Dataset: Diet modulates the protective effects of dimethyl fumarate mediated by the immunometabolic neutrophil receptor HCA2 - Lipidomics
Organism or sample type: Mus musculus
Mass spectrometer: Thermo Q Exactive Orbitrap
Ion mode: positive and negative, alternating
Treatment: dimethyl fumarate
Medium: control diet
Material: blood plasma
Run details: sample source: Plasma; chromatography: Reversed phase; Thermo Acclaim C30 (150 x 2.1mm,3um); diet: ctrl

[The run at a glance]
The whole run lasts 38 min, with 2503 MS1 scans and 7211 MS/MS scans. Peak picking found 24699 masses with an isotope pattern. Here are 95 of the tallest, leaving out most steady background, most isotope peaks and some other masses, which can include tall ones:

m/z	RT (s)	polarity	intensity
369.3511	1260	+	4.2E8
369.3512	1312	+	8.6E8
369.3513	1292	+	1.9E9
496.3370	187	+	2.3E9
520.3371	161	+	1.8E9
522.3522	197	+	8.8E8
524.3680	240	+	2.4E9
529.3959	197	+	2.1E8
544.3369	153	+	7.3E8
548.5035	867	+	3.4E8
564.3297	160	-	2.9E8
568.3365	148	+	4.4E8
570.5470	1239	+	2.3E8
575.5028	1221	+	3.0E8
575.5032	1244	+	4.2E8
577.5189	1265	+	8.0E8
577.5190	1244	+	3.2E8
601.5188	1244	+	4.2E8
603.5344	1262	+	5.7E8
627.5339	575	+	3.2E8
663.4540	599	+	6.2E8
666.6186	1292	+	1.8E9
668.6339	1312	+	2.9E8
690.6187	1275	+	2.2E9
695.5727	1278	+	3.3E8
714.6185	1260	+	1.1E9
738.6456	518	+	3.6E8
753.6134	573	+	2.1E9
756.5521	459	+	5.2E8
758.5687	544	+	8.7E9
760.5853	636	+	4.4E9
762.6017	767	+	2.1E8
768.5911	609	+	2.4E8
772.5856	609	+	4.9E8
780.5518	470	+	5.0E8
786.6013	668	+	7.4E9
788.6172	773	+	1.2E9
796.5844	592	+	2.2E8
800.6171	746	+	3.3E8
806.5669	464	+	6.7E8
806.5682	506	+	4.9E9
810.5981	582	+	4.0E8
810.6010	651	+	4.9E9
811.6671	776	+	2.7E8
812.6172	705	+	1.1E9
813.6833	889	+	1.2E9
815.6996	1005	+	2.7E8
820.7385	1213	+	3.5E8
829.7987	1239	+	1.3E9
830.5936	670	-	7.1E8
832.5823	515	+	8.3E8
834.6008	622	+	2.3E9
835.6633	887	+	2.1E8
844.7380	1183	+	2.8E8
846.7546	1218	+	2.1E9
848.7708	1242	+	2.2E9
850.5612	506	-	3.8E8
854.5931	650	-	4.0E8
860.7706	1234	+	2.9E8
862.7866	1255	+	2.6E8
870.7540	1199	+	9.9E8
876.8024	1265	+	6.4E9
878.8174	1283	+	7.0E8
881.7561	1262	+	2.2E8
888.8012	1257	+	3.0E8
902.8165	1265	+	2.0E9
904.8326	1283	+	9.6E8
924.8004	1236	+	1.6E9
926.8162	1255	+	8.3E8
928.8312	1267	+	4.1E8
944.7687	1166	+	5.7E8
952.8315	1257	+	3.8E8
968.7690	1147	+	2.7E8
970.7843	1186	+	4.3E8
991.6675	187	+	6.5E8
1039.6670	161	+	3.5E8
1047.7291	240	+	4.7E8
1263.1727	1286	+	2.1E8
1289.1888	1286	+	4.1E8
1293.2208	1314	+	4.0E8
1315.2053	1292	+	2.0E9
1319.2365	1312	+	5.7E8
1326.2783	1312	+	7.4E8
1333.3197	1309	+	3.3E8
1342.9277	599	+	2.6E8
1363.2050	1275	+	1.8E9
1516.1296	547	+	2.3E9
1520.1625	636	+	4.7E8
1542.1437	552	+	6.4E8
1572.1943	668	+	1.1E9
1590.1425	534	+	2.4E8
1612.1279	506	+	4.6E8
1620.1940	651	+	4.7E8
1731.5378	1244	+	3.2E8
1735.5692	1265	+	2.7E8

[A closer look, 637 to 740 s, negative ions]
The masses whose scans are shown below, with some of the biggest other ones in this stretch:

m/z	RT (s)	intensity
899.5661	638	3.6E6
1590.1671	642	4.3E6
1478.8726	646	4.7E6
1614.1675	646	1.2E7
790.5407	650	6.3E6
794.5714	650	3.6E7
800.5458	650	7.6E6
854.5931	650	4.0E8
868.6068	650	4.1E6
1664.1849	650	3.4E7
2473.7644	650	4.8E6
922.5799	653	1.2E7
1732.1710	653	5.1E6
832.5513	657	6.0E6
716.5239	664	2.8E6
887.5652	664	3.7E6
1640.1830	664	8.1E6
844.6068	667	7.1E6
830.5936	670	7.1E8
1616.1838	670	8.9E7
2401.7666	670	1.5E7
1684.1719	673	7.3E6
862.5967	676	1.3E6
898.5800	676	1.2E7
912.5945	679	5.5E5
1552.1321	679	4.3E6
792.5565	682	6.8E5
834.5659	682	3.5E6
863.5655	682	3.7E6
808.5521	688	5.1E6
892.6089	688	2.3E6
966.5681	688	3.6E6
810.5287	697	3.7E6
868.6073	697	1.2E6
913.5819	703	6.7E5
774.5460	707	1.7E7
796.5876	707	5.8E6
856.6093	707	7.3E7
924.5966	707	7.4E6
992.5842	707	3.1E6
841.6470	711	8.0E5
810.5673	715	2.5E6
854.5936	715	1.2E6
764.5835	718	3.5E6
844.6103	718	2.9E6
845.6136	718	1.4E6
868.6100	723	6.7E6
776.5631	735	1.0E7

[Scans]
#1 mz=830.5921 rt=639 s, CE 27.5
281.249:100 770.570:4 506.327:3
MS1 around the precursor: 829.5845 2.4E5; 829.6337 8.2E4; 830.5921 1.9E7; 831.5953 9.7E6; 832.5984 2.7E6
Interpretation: phosphatidylcholine; PC 18:1_18:1; C44H84NO8P; [M+HCOO]-. Chain lengths come from the fragments; sn-positions and double-bond positions are open.
Annotated peaks: 770.570 C43H81NO8P- loss of C2H4O2 | 281.249 C18H33O2-

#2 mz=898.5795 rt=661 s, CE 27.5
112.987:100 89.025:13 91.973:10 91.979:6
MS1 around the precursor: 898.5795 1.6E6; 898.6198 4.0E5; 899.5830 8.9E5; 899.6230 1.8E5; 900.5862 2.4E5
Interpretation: This mass peaks at the same time as that of scan 1, and the two masses fit one molecule, C44H84NO8P, as [M+HCOO]- there and [M+HCOO+HCOONa]- here. So this ion is probably C46H86NNaO12P-.
Annotated peaks: 89.025 C3H5O3-

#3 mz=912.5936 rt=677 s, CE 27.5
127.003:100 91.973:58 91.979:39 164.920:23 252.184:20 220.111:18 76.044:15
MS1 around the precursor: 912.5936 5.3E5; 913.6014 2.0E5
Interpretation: Best ion formula, uncertain: C47H88NNaO12P-. This ion alone may not settle the call. (p = 0.80).
Annotated peaks: 252.184 C11H26NO5- | 127.003 C3H4NaO4-

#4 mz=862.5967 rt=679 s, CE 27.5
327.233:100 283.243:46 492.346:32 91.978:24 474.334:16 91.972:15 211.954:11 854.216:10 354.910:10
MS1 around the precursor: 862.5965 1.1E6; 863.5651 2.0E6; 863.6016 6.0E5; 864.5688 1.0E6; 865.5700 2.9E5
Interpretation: Probably PC O-40:7, C48H84NO7P, as [M+HCOO]-. (p = 0.90).
Annotated peaks: 492.346 C25H51NO6P- | 283.243 C21H31-

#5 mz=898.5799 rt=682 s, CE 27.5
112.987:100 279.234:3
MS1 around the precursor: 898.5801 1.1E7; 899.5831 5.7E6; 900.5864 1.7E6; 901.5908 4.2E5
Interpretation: This mass peaks at the same time as that of scan 1, and together they fit one molecule, C44H84NO8P, as [M+HCOO]- there and [M+HCOO+HCOONa]- here. Without that clue: Best ion formula, uncertain: C49H86ClNO9P-. This ion alone may not settle the call.

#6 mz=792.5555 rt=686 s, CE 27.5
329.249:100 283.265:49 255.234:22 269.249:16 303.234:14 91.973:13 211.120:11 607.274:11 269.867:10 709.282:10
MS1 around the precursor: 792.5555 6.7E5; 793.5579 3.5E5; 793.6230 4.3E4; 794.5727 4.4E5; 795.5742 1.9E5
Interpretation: Likely formula C45H80NO8P ([M-H]-, ion C45H79NO8P-). (p = 0.91). Likely class: Glycerophospholipids.
Annotated peaks: 329.249 C22H33O2- | 303.234 C20H31O2- | 283.265 C18H35O2- | 269.249 C17H33O2- | 255.234 C16H31O2-

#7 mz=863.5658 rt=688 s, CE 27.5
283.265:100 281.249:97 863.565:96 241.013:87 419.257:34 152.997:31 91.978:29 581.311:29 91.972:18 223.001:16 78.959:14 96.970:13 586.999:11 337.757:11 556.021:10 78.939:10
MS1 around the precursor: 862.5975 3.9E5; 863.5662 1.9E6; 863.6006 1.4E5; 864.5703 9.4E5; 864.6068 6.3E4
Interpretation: Level 3: PI 18:0_18:1 | C45H85O13P | [M-H]-.
Annotated peaks: 863.565 precursor | 581.311 C27H50O11P- | 283.265 C18H35O2- | 281.249 C18H33O2- | 241.013 C6H10O8P- | 223.001 C6H8O7P- | 152.997 C3H6O5P- | 96.970 H2O4P- | 78.959 O3P-

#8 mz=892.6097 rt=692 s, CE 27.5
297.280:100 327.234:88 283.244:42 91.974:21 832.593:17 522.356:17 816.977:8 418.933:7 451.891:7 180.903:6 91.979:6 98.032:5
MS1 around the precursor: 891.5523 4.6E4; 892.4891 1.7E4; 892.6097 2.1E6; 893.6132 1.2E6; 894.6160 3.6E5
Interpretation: [M+HCOO]- of PC 19:0_22:6, C49H86NO8P (rule-based lipid annotation). Chain lengths come from the fragments; sn-positions and double-bond positions are open.
Annotated peaks: 832.593 C48H83NO8P- loss of C2H4O2 | 522.356 C26H53NO7P- | 297.280 C19H37O2- | 283.244 C21H31-

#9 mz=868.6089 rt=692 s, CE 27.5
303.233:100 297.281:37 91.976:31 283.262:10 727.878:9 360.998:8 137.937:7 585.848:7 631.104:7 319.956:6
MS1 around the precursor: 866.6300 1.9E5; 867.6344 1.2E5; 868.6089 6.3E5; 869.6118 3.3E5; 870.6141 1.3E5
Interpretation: Likely formula C47H86NO8P ([M+HCOO]-, ion C48H87NO10P-). (p = 0.94). Likely class: Glycerophospholipids.
Annotated peaks: 303.233 C20H31O2- | 297.281 C19H37O2-

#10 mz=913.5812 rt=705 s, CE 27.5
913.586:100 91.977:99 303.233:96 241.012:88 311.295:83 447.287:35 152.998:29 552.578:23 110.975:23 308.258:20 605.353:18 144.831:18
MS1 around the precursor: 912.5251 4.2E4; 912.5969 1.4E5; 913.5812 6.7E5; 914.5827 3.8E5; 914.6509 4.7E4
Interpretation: Level 3: PI 20:0_20:4 | C49H87O13P | [M-H]-.
Annotated peaks: 913.586 precursor | 311.295 C20H39O2- | 303.233 C20H31O2- | 241.012 C6H10O8P- | 152.998 C3H6O5P-

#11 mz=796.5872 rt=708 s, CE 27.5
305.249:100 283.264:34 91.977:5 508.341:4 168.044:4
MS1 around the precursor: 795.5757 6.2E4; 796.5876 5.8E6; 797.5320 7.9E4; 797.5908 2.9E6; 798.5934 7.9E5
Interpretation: Likely formula C45H84NO8P ([M-H]-, ion C45H83NO8P-). (p = 1.00). Likely class: Glycerophospholipids.
Annotated peaks: 305.249 C20H33O2- | 283.264 C18H35O2-
Possible structures for C45H84NO8P [M-H]- (probability): CCCCCCCCC=CCC=CCC=CCCCC(=O)OC(COC(=O)CCCCCCCCCCCCCCCCC)COP(=O)(O)OCCN(C)C (0.22) | CCCCCCCCC=CCC=CCC=CCCCC(=O)OCC(COP(=O)(O)OCCN(C)C)OC(=O)CCCCCCCCCCCCCCCCC (0.06) | other (0.72)

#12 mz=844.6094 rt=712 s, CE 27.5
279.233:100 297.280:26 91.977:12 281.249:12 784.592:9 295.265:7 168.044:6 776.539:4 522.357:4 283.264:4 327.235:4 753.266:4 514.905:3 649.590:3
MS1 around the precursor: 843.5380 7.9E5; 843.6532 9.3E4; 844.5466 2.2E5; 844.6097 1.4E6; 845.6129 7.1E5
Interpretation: Fragments are those of a phosphatidylcholine. Mass fits PC 18:2_19:0, C45H86NO8P, as [M+HCOO]-.
Annotated peaks: 784.592 C44H83NO8P- loss of C2H4O2 | 297.280 C19H37O2- | 295.265 C19H35O2- | 281.249 C18H33O2- | 279.233 C18H31O2- | 168.044 C4H11NO4P-

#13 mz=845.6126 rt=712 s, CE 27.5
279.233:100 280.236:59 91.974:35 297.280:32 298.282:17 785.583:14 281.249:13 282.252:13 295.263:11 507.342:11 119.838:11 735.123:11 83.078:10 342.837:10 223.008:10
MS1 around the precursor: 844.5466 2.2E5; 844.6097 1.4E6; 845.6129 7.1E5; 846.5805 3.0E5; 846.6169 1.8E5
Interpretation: Best ion formula, uncertain: C46H87NO10P-. (p = 0.89) Likely class: Glycerophospholipids. The selected precursor is its M+1 isotope peak.

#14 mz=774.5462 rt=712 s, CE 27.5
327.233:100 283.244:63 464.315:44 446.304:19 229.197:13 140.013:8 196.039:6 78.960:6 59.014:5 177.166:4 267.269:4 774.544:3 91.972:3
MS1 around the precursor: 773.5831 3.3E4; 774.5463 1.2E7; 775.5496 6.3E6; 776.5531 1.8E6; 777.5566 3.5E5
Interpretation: Ion formula C45H77NO7P-; adduct and structure open. (p = 1.00). Likely class: Glycerophospholipids.
Annotated peaks: 774.544 precursor | 446.304 C23H45NO5P- | 283.244 C21H31- | 229.197 C17H25- | 196.039 C5H11NO5P- | 140.013 C2H7NO4P- | 78.960 O3P- | 59.014 C2H3O2-

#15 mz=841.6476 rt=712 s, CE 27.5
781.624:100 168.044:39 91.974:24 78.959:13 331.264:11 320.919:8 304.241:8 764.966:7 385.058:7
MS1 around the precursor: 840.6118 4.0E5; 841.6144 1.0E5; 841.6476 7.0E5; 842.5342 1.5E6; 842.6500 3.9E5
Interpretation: Ion formula C47H90N2O8P-; adduct and structure open. (p = 0.90). Likely class: Sphingolipids.
Annotated peaks: 781.624 C45H86N2O6P- loss of C2H4O2 | 331.264 C22H35O2- | 168.044 C4H11NO4P- | 78.959 O3P-

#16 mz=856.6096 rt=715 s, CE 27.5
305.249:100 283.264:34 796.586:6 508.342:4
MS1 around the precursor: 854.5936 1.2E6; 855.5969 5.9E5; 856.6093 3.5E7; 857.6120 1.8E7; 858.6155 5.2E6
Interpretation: Fragments are those of a phosphatidylcholine. Mass fits PC 18:0_20:3, C46H86NO8P, as [M+HCOO]-. Chain lengths come from the fragments; sn-positions and double-bond positions are open.
Annotated peaks: 796.586 C45H83NO8P- loss of C2H4O2 | 508.342 C25H51NO7P- | 305.249 C20H33O2- | 283.264 C18H35O2-

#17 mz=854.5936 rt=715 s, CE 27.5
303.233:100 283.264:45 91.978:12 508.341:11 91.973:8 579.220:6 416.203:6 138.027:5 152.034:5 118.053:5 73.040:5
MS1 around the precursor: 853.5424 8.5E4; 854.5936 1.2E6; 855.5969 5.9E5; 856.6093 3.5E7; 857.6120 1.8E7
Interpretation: [M+HCOO]- of PC 38:4, C46H84NO8P. (p = 0.94).
Annotated peaks: 508.341 C25H51NO7P- | 303.233 C20H31O2- | 283.264 C18H35O2-

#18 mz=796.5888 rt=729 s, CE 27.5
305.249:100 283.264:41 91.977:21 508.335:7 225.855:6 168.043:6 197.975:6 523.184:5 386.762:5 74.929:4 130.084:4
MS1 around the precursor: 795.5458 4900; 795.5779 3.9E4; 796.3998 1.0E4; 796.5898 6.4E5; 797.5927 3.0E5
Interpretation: Likely formula C45H84NO8P ([M-H]-, ion C45H83NO8P-). (p = 0.98).
Annotated peaks: 305.249 C20H33O2- | 283.264 C18H35O2- | 168.043 C4H11NO4P-
Possible structures for C45H84NO8P [M-H]- (probability): CCCCCCCCC=CCC=CCC=CCCCC(=O)OC(COC(=O)CCCCCCCCCCCCCCCCC)COP(=O)(O)OCCN(C)C (0.22) | CCCCCCCCC=CCC=CCC=CCCCC(=O)OCC(COP(=O)(O)OCCN(C)C)OC(=O)CCCCCCCCCCCCCCCCC (0.06) | other (0.72)

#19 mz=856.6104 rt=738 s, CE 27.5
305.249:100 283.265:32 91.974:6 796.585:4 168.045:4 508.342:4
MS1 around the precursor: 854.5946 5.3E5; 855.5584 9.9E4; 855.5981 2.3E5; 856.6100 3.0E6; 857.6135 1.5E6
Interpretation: The fragments point to phosphatidylcholine: PC 18:0_20:3, C46H86NO8P, [M+HCOO]-.
Annotated peaks: 796.585 C45H83NO8P- loss of C2H4O2 | 305.249 C20H33O2- | 283.265 C18H35O2- | 168.045 C4H11NO4P-

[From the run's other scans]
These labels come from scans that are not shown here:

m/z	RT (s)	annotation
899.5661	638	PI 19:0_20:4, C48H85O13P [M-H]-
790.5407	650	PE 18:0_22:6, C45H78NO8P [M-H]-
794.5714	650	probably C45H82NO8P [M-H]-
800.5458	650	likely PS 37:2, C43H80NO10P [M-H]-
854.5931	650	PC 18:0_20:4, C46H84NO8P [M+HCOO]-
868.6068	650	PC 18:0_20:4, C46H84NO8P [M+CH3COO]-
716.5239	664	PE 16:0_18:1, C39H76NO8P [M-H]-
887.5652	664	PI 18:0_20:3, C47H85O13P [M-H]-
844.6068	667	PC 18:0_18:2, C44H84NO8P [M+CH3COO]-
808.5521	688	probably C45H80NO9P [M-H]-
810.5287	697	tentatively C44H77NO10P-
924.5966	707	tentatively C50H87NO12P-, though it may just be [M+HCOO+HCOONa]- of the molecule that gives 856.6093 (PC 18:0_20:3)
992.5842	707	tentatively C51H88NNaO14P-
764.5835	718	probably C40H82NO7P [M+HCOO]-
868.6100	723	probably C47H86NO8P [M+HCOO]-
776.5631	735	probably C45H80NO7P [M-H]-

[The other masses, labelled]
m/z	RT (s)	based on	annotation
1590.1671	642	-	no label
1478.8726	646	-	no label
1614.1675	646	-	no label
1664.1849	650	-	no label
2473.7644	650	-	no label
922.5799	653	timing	probably [M+HCOO+HCOONa]- of the molecule that gives 854.5931 (PC 18:0_20:4)
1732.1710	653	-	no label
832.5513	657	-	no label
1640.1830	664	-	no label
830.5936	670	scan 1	PC 18:1_18:1, C44H84NO8P [M+HCOO]-
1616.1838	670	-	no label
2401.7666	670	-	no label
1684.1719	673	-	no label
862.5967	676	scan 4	likely PC O-40:7, C48H84NO7P [M+HCOO]-
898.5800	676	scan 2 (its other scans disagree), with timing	probably [M+HCOO+HCOONa]- of the molecule that gives 830.5936 (PC 18:1_18:1)
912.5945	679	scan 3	tentatively C47H88NNaO12P-
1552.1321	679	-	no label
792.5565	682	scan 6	probably C45H80NO8P [M-H]-
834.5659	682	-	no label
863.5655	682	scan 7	PI 18:0_18:1, C45H85O13P [M-H]-
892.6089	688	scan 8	PC 19:0_22:6, C49H86NO8P [M+HCOO]-
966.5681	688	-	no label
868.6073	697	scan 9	probably C47H86NO8P [M+HCOO]-
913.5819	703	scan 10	PI 20:0_20:4, C49H87O13P [M-H]-
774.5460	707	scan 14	C45H77NO7P-
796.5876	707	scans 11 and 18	probably C45H84NO8P [M-H]-
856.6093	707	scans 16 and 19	PC 18:0_20:3, C46H86NO8P [M+HCOO]-
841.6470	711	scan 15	C47H90N2O8P-
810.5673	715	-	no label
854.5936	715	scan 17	PC 38:4, C46H84NO8P [M+HCOO]-
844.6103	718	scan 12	PC 18:2_19:0, C45H86NO8P [M+HCOO]-
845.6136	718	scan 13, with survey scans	probably an isotope peak of 844.6103

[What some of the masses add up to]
- At 650 s, 2 masses probably come from one molecule, PC 18:0_20:4 (C46H84NO8P): 854.5931 [M+HCOO]- and 922.5799 [M+HCOO+HCOONa]-.
- At 670 s, 2 masses probably come from one molecule, PC 18:1_18:1 (C44H84NO8P): 830.5936 [M+HCOO]- and 898.5800 [M+HCOO+HCOONa]-.